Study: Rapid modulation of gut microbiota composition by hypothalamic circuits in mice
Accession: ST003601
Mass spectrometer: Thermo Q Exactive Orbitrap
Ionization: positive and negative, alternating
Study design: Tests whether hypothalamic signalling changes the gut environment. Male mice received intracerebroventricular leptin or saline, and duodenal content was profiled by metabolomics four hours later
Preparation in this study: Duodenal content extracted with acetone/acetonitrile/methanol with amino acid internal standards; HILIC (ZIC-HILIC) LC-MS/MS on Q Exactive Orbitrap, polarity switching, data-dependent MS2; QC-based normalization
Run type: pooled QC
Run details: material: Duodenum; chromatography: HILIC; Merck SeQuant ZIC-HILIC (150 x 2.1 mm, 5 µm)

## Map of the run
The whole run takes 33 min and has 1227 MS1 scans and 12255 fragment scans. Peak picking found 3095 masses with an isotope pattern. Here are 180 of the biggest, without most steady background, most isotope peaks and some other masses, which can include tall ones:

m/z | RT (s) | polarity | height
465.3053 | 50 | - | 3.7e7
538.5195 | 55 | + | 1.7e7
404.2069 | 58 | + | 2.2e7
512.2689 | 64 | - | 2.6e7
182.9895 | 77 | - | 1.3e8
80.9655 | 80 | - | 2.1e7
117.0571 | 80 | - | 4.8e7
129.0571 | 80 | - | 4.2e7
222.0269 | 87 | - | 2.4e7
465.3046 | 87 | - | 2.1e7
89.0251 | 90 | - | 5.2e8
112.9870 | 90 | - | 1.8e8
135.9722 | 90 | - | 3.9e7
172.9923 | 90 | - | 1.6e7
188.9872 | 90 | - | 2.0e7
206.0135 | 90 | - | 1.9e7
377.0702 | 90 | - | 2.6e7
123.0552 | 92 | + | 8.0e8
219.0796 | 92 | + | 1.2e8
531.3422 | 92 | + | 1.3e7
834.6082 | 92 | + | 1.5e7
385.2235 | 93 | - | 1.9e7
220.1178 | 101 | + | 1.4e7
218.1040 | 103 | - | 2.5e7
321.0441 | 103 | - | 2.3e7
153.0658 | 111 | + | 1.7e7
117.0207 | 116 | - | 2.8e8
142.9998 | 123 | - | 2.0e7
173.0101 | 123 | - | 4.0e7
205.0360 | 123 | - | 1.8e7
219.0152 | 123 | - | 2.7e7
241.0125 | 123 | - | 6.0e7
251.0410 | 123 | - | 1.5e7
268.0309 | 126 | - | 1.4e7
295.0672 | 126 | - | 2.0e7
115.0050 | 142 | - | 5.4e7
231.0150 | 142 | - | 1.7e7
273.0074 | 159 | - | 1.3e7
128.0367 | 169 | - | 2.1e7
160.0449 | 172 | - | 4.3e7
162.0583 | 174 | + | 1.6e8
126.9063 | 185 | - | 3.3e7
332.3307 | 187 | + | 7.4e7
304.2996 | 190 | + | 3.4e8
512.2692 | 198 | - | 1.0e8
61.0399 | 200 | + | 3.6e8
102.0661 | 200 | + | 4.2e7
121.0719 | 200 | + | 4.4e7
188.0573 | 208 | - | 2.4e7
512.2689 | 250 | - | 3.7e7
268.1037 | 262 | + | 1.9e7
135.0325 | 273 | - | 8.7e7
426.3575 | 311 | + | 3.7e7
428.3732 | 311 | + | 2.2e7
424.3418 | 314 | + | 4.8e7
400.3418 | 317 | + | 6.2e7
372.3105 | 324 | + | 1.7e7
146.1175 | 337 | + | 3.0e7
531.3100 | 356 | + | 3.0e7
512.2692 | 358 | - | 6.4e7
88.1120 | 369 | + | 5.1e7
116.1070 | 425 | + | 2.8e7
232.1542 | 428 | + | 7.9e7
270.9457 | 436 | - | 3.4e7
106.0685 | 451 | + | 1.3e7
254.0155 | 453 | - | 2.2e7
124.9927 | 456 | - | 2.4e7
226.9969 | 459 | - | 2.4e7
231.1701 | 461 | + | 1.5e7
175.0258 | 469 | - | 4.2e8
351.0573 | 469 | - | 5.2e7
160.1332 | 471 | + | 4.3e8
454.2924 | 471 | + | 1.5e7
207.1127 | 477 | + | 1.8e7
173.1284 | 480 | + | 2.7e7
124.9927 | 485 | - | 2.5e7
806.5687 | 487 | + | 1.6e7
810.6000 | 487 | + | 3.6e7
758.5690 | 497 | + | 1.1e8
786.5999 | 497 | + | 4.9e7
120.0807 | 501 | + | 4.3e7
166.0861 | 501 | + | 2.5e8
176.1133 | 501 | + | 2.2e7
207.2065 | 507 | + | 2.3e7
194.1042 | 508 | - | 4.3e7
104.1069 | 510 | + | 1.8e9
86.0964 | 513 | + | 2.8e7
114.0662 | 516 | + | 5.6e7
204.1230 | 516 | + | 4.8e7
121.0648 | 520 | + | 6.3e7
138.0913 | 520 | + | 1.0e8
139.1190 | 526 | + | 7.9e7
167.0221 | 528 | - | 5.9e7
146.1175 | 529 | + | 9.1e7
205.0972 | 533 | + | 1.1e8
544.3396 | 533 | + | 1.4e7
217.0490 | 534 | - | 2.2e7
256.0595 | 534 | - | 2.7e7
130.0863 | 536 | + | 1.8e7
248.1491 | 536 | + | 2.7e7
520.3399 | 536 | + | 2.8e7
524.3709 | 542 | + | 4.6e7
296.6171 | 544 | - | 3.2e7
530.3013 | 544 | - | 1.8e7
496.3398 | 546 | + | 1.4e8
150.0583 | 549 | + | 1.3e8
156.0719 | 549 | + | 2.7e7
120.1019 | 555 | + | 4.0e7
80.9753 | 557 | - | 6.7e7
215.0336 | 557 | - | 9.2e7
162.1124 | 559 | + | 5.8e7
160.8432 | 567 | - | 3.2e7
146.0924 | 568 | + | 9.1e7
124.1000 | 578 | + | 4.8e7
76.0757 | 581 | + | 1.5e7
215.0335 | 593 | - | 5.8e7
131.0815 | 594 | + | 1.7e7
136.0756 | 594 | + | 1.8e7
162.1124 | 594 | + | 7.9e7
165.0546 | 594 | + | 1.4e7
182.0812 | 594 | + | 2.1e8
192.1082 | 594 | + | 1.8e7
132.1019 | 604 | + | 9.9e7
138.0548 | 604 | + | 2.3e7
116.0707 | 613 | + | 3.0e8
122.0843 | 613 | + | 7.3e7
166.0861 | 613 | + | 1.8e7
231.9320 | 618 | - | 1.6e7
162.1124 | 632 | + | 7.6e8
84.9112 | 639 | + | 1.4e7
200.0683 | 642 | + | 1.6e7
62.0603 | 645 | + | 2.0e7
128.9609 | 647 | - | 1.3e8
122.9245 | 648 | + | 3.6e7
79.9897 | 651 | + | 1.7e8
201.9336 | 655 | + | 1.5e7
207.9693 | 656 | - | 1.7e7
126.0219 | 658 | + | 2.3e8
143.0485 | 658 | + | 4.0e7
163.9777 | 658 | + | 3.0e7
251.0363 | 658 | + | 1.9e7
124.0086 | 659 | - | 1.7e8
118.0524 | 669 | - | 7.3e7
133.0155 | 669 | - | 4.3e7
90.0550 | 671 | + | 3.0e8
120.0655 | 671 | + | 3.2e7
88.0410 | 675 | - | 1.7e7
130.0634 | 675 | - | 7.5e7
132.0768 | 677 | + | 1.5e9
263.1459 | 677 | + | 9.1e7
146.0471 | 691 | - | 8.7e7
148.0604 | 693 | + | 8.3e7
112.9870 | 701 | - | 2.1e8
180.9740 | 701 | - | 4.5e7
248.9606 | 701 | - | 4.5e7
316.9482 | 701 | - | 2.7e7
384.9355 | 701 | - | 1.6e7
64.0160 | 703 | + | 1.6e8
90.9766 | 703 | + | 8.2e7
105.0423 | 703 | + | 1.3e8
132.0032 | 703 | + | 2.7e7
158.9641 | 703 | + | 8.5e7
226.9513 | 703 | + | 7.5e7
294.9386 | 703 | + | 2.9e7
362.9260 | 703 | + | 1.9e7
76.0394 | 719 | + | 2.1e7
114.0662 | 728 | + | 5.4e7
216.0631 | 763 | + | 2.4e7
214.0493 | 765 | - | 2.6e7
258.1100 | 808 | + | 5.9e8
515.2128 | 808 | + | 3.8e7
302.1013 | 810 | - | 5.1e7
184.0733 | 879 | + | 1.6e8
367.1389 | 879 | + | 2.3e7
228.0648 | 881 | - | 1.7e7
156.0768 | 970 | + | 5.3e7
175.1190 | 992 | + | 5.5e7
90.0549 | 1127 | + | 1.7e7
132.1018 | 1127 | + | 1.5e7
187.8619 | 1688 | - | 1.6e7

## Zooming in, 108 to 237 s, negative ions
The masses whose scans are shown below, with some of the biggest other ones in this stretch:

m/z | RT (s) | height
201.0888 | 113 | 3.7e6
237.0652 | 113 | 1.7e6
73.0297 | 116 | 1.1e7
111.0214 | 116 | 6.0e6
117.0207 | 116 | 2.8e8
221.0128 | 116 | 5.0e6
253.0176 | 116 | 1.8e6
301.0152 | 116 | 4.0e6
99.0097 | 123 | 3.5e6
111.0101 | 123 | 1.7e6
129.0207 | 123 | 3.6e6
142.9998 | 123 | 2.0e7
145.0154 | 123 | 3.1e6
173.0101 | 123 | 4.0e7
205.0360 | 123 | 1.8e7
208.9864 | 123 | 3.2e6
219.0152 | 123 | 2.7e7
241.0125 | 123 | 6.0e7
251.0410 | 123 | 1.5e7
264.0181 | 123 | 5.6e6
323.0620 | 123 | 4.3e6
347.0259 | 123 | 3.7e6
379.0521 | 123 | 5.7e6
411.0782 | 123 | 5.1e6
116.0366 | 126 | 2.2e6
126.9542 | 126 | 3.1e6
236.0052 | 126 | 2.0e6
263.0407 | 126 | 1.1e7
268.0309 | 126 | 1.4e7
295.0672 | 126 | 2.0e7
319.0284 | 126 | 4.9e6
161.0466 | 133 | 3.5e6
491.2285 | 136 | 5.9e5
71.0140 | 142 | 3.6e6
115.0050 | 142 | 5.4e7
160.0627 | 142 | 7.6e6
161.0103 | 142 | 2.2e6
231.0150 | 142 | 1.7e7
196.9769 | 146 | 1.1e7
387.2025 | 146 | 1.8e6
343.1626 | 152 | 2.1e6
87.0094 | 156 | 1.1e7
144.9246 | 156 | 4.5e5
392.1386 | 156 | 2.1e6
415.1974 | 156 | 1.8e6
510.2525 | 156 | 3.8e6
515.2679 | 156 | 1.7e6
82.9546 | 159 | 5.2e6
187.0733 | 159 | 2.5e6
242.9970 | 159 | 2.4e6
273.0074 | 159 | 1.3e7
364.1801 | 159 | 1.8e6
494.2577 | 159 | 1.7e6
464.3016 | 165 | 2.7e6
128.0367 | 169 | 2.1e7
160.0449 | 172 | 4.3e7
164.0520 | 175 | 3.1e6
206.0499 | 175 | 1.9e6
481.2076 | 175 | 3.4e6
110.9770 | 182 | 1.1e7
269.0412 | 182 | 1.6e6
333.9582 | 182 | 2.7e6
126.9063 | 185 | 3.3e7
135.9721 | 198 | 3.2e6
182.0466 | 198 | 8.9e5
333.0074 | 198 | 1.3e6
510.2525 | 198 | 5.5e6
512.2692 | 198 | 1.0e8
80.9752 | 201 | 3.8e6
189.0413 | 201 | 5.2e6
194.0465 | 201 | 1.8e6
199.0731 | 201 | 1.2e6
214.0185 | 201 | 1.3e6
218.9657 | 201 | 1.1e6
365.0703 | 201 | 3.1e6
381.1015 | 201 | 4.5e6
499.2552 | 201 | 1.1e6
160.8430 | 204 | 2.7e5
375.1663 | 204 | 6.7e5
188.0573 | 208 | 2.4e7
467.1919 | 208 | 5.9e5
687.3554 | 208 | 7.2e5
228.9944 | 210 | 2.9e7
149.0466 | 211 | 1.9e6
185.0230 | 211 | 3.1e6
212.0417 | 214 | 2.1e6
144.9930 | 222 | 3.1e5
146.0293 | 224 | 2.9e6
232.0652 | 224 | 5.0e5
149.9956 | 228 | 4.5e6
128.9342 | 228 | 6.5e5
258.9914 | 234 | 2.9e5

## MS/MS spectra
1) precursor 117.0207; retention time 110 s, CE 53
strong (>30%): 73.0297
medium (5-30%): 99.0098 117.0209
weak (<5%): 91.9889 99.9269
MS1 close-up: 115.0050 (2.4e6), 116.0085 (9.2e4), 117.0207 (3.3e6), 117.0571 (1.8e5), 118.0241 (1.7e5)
Reads as inorganic or metal-containing ion. This scan alone may not settle the call.

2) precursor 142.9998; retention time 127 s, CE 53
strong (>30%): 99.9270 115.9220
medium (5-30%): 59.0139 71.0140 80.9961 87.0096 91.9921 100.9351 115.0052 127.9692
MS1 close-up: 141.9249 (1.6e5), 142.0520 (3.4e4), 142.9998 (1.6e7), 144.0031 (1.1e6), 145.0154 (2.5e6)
Neutral losses: CO to 115.0052. Fragments with one fitting formula: 71.0140 C3H3O2-. Formula: undetermined. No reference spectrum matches.

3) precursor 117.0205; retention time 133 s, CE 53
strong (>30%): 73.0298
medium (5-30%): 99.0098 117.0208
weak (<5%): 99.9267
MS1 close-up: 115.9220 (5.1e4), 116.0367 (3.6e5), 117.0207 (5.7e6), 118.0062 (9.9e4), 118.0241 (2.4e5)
Best ion formula, uncertain: C5HN4-. This ion alone may not settle the call.

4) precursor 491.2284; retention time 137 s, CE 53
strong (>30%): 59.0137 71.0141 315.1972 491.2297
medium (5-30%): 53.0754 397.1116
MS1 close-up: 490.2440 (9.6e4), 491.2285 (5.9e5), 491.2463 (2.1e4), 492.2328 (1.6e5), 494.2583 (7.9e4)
The ion is C26H35O9-.
Annotated peaks:
  m/z 59.0137 C2H3O2-
  m/z 71.0141 C3H3O2-
  m/z 315.1972 C20H27O3-
  m/z 491.2297 C26H35O9- precursor

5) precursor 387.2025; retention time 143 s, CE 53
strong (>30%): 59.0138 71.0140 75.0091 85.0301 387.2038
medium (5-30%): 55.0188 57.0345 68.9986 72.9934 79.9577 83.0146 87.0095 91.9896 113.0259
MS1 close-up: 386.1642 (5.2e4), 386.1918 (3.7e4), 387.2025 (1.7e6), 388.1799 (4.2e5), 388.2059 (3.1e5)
C19H31O8-; most likely C19H32O8 as [M-H]-. No structure assigned.
Annotated peaks:
  m/z 55.0188 C3H3O-
  m/z 57.0345 C3H5O-
  m/z 59.0138 C2H3O2-
  m/z 68.9986 C3HO2-
  m/z 71.0140 C3H3O2-
  m/z 72.9934 C2HO3-
  m/z 75.0091 C2H3O3-
  m/z 83.0146 C4H3O2-
  m/z 85.0301 C4H5O2-
  m/z 87.0095 C3H3O3-
  m/z 387.2038 C19H31O8- precursor

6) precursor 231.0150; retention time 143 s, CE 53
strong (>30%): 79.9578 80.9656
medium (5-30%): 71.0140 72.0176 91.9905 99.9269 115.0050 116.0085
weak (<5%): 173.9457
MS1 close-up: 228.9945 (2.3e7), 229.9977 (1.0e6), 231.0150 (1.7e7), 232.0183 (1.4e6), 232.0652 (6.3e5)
Fragments with one fitting formula: 71.0140 C3H3O2-. Tentative formulas, best first: C9H11O3S2- 0.42. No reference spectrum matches.

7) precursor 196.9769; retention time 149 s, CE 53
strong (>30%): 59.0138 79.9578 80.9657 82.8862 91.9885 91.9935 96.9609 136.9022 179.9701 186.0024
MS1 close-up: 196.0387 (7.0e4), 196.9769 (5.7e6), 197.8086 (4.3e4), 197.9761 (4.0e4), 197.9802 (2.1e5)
Reads as inorganic or metal-containing ion.

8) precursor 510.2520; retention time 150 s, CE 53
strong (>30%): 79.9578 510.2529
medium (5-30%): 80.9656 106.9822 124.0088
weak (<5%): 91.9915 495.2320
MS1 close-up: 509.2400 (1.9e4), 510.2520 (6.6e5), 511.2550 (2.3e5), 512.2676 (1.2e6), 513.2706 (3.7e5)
Best ion formula, uncertain: C26H40NO7S-. Likely class: Steroids and steroid derivatives.
Annotated peaks:
  m/z 80.9656 HO3S-
  m/z 510.2529 C26H40NO7S- precursor

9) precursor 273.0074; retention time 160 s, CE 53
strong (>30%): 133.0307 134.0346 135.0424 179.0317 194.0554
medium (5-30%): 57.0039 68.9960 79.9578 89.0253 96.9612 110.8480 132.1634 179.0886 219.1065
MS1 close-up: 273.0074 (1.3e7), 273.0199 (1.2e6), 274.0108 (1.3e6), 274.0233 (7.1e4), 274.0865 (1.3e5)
Best ion formula, uncertain: C10H9O7S-. Much of the strong signal is not assigned to this ion.

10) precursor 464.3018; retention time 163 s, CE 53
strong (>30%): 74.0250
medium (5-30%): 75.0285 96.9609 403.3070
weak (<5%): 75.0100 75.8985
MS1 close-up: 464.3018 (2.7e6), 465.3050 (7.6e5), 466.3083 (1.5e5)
C26H42NO6-; most likely C26H43NO6 as [M-H]-. No structure assigned. Likely class: Steroids and steroid derivatives.
Annotated peaks:
  m/z 74.0250 C2H4NO2-
Structure candidates for C26H43NO6 [M-H]-, most likely first:
  glycohyocholic acid, CC(CCC(=O)NCC(=O)O)C1CCC2C3C(O)C(O)C4CC(O)CCC4(C)C3CCC12C (0.08)
  glycocholic acid, CC(CCC(=O)NCC(=O)O)C1CCC2C3C(O)CC4CC(O)CCC4(C)C3CC(O)C12C (0.05)
  CC(CCC(=O)NCC(=O)O)C1CCC2C3CC(O)C4CC(O)CCC4(C)C3CC(O)C12C (0.04)
  CC(CCC(=O)NCC(=O)O)C1CCC2C3(O)CCC4CC(O)CCC4(C)C3CC(O)C12C (0.03)
  not listed (0.80)

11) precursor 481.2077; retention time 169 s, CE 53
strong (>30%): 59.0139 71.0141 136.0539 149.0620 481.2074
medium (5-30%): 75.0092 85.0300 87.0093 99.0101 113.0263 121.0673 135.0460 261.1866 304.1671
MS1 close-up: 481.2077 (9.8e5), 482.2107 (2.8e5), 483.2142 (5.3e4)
C24H33O10-; most likely C24H34O10 as [M-H]-. No structure assigned.
Annotated peaks:
  m/z 59.0139 C2H3O2-
  m/z 71.0141 C3H3O2-
  m/z 75.0092 C2H3O3-
  m/z 85.0300 C4H5O2-
  m/z 87.0093 C3H3O3-
  m/z 135.0460 C8H7O2-
  m/z 136.0539 C8H8O2-•
  m/z 149.0620 C9H9O2-
  m/z 261.1866 C17H25O2-
  m/z 481.2074 C24H33O10- precursor

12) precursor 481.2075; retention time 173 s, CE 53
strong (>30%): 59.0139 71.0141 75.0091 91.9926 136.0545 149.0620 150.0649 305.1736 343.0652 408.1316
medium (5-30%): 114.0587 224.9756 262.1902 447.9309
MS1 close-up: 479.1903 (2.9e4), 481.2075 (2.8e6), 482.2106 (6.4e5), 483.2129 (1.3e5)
Best ion formula, uncertain: C24H33O10-. This scan alone may not settle the call.

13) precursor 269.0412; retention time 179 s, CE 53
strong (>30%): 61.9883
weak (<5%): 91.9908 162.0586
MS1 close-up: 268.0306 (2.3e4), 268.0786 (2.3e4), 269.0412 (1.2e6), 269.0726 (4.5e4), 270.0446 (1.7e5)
Best ion formula, uncertain: C10H9N2O7-.

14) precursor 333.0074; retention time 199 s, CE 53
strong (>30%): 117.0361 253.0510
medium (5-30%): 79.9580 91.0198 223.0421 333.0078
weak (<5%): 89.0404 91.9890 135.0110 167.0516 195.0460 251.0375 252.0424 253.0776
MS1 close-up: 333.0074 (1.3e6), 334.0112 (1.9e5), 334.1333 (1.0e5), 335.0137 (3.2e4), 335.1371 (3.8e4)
Best ion formula, uncertain: C15H9O7S-. This scan alone may not settle the call.

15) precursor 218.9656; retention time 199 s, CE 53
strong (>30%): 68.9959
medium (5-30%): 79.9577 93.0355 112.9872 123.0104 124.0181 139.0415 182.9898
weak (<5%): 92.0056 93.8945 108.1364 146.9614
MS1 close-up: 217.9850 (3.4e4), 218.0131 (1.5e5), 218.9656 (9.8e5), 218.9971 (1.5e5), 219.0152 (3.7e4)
Best ion formula, uncertain: C3H2ClF6O2-. This scan alone may not settle the call.
Annotated peaks:
  m/z 68.9959 CF3-

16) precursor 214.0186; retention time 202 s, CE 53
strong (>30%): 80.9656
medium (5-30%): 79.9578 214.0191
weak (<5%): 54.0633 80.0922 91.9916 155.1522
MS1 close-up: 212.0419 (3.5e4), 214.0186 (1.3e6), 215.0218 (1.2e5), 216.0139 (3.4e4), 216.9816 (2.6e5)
C8H8NO4S-; most likely C8H9NO4S as [M-H]-. No structure assigned.
Annotated peaks:
  m/z 80.9656 HO3S-
  m/z 214.0191 C8H8NO4S- precursor

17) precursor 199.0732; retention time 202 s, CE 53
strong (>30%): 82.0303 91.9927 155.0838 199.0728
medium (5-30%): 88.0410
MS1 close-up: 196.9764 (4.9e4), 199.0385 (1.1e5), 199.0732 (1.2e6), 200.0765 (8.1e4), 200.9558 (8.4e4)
Best ion formula, uncertain: C8H11N2O4-.

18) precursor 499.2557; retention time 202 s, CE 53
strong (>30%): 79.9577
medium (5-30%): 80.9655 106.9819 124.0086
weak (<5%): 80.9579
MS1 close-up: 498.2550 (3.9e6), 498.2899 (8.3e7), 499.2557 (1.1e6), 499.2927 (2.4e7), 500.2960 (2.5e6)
Best ion formula, uncertain: C25H40NO7S-. What was isolated is the M+1 isotope of that ion. The spectrum may be mixed.

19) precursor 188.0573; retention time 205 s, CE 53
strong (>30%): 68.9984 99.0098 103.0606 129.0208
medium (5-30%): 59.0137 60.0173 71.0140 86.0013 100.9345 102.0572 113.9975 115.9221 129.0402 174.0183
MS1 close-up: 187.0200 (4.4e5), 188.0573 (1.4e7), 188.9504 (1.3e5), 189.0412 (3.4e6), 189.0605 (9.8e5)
Neutral losses: C3H2O3 to 102.0572, C5H7NO3 to 59.0137. Fragments with one fitting formula: 71.0140 C3H3O2-, 59.0137 C2H3O2-. Formula: undetermined. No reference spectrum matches.

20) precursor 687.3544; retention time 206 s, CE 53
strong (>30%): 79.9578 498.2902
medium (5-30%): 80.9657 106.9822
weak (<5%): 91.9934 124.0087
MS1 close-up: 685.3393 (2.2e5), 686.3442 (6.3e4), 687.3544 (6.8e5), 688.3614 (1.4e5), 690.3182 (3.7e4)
Tentative formulas, best first: C25H61N4O11P2S- 0.24. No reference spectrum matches.

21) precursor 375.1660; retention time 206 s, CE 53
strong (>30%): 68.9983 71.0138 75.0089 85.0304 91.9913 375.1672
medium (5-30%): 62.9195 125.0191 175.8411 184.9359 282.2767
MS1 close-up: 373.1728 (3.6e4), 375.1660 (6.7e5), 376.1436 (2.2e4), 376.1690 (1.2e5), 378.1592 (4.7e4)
Best ion formula, uncertain: C17H27O9-.
Annotated peaks:
  m/z 68.9983 C3HO2-
  m/z 71.0138 C3H3O2-
  m/z 75.0089 C2H3O3-
  m/z 85.0304 C4H5O2-
  m/z 375.1672 C17H27O9- precursor

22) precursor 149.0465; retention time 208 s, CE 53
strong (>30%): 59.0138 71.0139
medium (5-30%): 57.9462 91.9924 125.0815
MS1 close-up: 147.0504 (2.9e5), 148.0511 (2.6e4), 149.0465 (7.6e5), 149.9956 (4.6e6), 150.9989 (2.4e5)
Best ion formula, uncertain: C5H9O5-.
Annotated peaks:
  m/z 59.0138 C2H3O2- loss of C3H6O3
  m/z 71.0139 C3H3O2- loss of C2H6O3

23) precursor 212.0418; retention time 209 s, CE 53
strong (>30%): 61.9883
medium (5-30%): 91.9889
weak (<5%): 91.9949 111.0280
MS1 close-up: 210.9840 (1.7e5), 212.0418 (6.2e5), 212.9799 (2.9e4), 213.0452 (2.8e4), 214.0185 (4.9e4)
Formula: undetermined. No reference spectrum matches.

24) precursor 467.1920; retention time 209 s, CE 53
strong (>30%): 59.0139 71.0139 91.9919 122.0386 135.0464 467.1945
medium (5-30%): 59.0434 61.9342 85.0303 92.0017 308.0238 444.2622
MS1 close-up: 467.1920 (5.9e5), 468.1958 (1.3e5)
Fragments with one fitting formula: 71.0139 C3H3O2-, 59.0139 C2H3O2-. Formula: undetermined. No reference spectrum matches.

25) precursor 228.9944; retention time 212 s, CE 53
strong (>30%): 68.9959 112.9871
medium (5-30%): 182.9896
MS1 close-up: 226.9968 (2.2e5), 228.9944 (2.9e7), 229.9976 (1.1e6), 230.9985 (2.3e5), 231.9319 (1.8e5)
Best ion formula, uncertain: C4H3F6O4-.
Annotated peaks:
  m/z 68.9959 CF3-
  m/z 182.9896 C3HF6O2- loss of CH2O2

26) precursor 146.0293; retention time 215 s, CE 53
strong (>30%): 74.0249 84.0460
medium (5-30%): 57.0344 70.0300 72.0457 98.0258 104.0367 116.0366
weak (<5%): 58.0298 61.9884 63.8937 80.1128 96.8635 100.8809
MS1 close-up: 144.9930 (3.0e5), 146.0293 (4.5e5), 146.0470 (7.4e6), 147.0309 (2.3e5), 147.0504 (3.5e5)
Fragments with one fitting formula: 84.0460 C4H6NO-, 74.0249 C2H4NO2-, 72.0457 C3H6NO-, 70.0300 C3H4NO-, 57.0344 C3H5O-. Possible markers: 74.0249 (glycinate). Formula: undetermined. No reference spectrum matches. The spectrum may be mixed.

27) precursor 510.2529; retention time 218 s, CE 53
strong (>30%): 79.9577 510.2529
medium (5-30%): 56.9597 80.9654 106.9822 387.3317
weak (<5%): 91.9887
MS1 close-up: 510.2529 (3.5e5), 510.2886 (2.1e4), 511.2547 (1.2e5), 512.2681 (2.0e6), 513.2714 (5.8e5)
Best ion formula, uncertain: C26H40NO7S-. Likely class: Steroids and steroid derivatives.
Annotated peaks:
  m/z 80.9654 HO3S-
  m/z 510.2529 C26H40NO7S- precursor

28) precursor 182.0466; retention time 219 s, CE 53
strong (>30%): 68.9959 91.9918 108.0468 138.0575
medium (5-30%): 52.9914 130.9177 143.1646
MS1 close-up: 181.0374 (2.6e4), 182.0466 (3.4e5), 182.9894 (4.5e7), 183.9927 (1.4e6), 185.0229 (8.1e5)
Neutral losses: CO2 to 138.0575, C2H2O3 to 108.0468. Formula: undetermined. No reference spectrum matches.

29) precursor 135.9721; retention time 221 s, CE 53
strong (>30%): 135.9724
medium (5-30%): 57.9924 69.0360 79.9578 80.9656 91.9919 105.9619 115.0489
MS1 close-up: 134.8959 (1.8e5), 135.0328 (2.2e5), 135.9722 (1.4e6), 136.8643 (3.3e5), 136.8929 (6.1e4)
Reads as inorganic or metal-containing ion.

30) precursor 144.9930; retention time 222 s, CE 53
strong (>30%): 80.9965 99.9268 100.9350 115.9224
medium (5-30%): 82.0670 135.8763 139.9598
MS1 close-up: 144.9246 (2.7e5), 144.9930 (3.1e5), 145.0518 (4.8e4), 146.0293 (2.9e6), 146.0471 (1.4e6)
Reads as inorganic or metal-containing ion. The spectrum may be mixed.

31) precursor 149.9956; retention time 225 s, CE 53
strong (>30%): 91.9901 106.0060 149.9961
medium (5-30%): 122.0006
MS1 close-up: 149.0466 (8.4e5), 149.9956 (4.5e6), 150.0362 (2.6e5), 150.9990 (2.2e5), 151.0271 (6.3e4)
Best ion formula, uncertain: C3H5NO4P-.
Annotated peaks:
  m/z 122.0006 C2H5NO3P- loss of CO
  m/z 149.9961 C3H5NO4P- precursor

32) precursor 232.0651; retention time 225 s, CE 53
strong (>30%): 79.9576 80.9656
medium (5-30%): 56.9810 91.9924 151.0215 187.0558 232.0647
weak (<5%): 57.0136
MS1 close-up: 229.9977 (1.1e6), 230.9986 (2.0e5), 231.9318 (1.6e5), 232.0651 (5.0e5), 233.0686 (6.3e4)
Tentative formulas, best first: C9H14NO4S- 0.60. The first would be C9H15NO4S as [M-H]-. Assuming C9H14NO4S-: fragments: 151.0215 C8H7OS-, 80.9656 HO3S-, 56.9810 C2HS-. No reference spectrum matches.

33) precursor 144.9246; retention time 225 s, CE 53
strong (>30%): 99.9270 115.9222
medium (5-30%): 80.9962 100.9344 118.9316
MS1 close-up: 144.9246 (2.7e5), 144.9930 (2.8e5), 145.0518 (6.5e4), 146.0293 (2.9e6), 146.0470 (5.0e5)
Reads as inorganic or metal-containing ion. The spectrum may be mixed.

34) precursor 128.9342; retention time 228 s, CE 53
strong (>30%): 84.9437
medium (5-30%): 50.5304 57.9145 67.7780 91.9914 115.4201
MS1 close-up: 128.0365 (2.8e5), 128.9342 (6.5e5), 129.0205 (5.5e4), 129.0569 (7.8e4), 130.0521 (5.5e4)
Reads as inorganic or metal-containing ion. This scan alone may not settle the call.

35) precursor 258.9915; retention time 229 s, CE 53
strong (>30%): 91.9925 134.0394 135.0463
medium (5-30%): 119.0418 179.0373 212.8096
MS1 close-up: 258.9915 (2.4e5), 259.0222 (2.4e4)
The ion is C9H7O7S-. This scan alone may not settle the call.

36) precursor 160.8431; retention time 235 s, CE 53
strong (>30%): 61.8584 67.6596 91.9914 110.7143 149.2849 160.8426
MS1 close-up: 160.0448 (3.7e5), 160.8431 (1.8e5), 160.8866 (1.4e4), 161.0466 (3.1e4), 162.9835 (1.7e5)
Reads as inorganic or metal-containing ion. This scan alone may not settle the call.

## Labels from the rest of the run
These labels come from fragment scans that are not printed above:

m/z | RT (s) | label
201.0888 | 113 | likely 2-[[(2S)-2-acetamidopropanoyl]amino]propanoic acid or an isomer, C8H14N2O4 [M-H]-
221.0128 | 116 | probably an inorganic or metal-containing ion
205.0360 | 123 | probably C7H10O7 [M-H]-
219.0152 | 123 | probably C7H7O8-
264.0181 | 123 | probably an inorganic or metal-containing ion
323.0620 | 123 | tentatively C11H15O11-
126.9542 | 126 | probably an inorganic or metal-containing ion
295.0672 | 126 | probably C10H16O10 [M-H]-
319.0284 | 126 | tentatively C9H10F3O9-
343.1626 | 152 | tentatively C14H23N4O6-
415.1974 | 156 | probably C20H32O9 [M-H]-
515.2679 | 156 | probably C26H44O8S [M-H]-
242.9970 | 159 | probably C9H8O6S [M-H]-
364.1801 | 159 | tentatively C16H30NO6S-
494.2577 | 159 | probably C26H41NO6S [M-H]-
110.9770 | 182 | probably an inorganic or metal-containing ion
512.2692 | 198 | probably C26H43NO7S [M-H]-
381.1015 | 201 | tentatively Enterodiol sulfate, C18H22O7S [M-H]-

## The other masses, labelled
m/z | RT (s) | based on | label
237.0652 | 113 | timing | probably [M+Cl]- of the molecule that gives 201.0888 (C8H14N2O4)
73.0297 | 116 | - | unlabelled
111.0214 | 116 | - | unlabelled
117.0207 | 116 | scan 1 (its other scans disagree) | probably an inorganic or metal-containing ion
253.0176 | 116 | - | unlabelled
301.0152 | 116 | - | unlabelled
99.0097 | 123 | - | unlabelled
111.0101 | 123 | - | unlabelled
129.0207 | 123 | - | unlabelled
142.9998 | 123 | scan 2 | unlabelled
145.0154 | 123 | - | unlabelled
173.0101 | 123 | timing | probably [M-H]- of the molecule that gives 219.0152 (C6H6O6)
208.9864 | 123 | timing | probably [M+Cl]- of the molecule that gives 219.0152 (C6H6O6)
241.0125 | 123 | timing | probably [M+Cl]- of the molecule that gives 205.0360 (C7H10O7)
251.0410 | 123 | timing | probably [M+HCOO]- of the molecule that gives 205.0360 (C7H10O7)
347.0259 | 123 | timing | probably [2M-H]- of the molecule that gives 219.0152 (C6H6O6)
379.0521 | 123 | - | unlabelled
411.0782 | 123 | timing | probably [2M-H]- of the molecule that gives 205.0360 (C7H10O7)
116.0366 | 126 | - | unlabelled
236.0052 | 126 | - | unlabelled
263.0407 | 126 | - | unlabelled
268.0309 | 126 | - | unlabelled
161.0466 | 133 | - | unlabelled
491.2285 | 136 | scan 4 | C26H35O9-
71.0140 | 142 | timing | probably an in-source fragment of the molecule that gives 387.2025 (C19H32O8)
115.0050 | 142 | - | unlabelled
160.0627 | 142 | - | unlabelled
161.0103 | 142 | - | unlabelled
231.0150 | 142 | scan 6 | unlabelled
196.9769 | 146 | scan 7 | probably an inorganic or metal-containing ion
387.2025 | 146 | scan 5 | probably C19H32O8 [M-H]-
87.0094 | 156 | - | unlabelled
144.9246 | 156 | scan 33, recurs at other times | probably an inorganic or metal-containing ion (perhaps background, or a peak's tail)
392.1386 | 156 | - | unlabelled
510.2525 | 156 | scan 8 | tentatively C26H40NO7S-
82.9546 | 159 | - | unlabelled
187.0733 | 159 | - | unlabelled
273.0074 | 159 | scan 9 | tentatively C10H9O7S- (the spectrum may be mixed)
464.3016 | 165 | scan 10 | probably C26H43NO6 [M-H]-
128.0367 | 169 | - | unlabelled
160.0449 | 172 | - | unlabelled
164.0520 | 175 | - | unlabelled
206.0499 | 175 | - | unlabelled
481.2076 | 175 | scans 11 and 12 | probably C24H34O10 [M-H]-
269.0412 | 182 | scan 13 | tentatively C10H9N2O7-
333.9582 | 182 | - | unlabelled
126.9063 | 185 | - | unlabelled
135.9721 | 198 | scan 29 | probably an inorganic or metal-containing ion
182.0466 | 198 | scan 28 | unlabelled
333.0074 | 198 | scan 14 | tentatively C15H9O7S-
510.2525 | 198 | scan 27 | tentatively C26H40NO7S-
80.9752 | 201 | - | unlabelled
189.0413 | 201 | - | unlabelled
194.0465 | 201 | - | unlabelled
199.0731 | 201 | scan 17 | tentatively C8H11N2O4-
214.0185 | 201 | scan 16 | probably C8H9NO4S [M-H]-
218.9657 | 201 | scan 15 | tentatively C3H2ClF6O2-
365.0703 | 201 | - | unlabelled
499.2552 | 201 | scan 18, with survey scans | probably an isotope peak of 498.2537
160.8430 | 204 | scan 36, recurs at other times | probably an inorganic or metal-containing ion (perhaps background, or a peak's tail)
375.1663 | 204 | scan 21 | tentatively C17H27O9-
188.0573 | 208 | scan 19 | unlabelled
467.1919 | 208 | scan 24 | unlabelled
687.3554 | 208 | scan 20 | unlabelled
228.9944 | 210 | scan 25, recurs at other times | tentatively C4H3F6O4- (perhaps background, or a peak's tail)
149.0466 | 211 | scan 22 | tentatively C5H9O5-
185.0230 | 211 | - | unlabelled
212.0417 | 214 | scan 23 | unlabelled
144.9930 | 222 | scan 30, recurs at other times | probably an inorganic or metal-containing ion (perhaps background, or a peak's tail)
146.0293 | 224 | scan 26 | unlabelled
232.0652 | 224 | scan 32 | unlabelled
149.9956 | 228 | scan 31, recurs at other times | tentatively C3H5NO4P- (perhaps background, or a peak's tail)
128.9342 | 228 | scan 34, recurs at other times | probably an inorganic or metal-containing ion (perhaps background, or a peak's tail)
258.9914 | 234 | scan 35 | probably C9H7O7S-

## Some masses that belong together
- At 113 s, 2 masses probably come from one molecule, likely 2-[[(2S)-2-acetamidopropanoyl]amino]propanoic acid or an isomer (C8H14N2O4): 201.0888 [M-H]- and 237.0652 [M+Cl]-.
- At 123 s, 4 masses probably come from one molecule, C7H10O7: 205.0360 [M-H]-, 251.0410 [M+HCOO]-, 241.0125 [M+Cl]- and 411.0782 [2M-H]-.
- At 123 s, 4 masses probably come from one molecule, C6H6O6: 219.0152 [M+HCOO]-, 173.0101 [M-H]-, 208.9864 [M+Cl]- and 347.0259 [2M-H]-.
- At 146 s, 2 masses probably come from one molecule, C19H32O8: 387.2025 [M-H]- and 71.0140 fragment.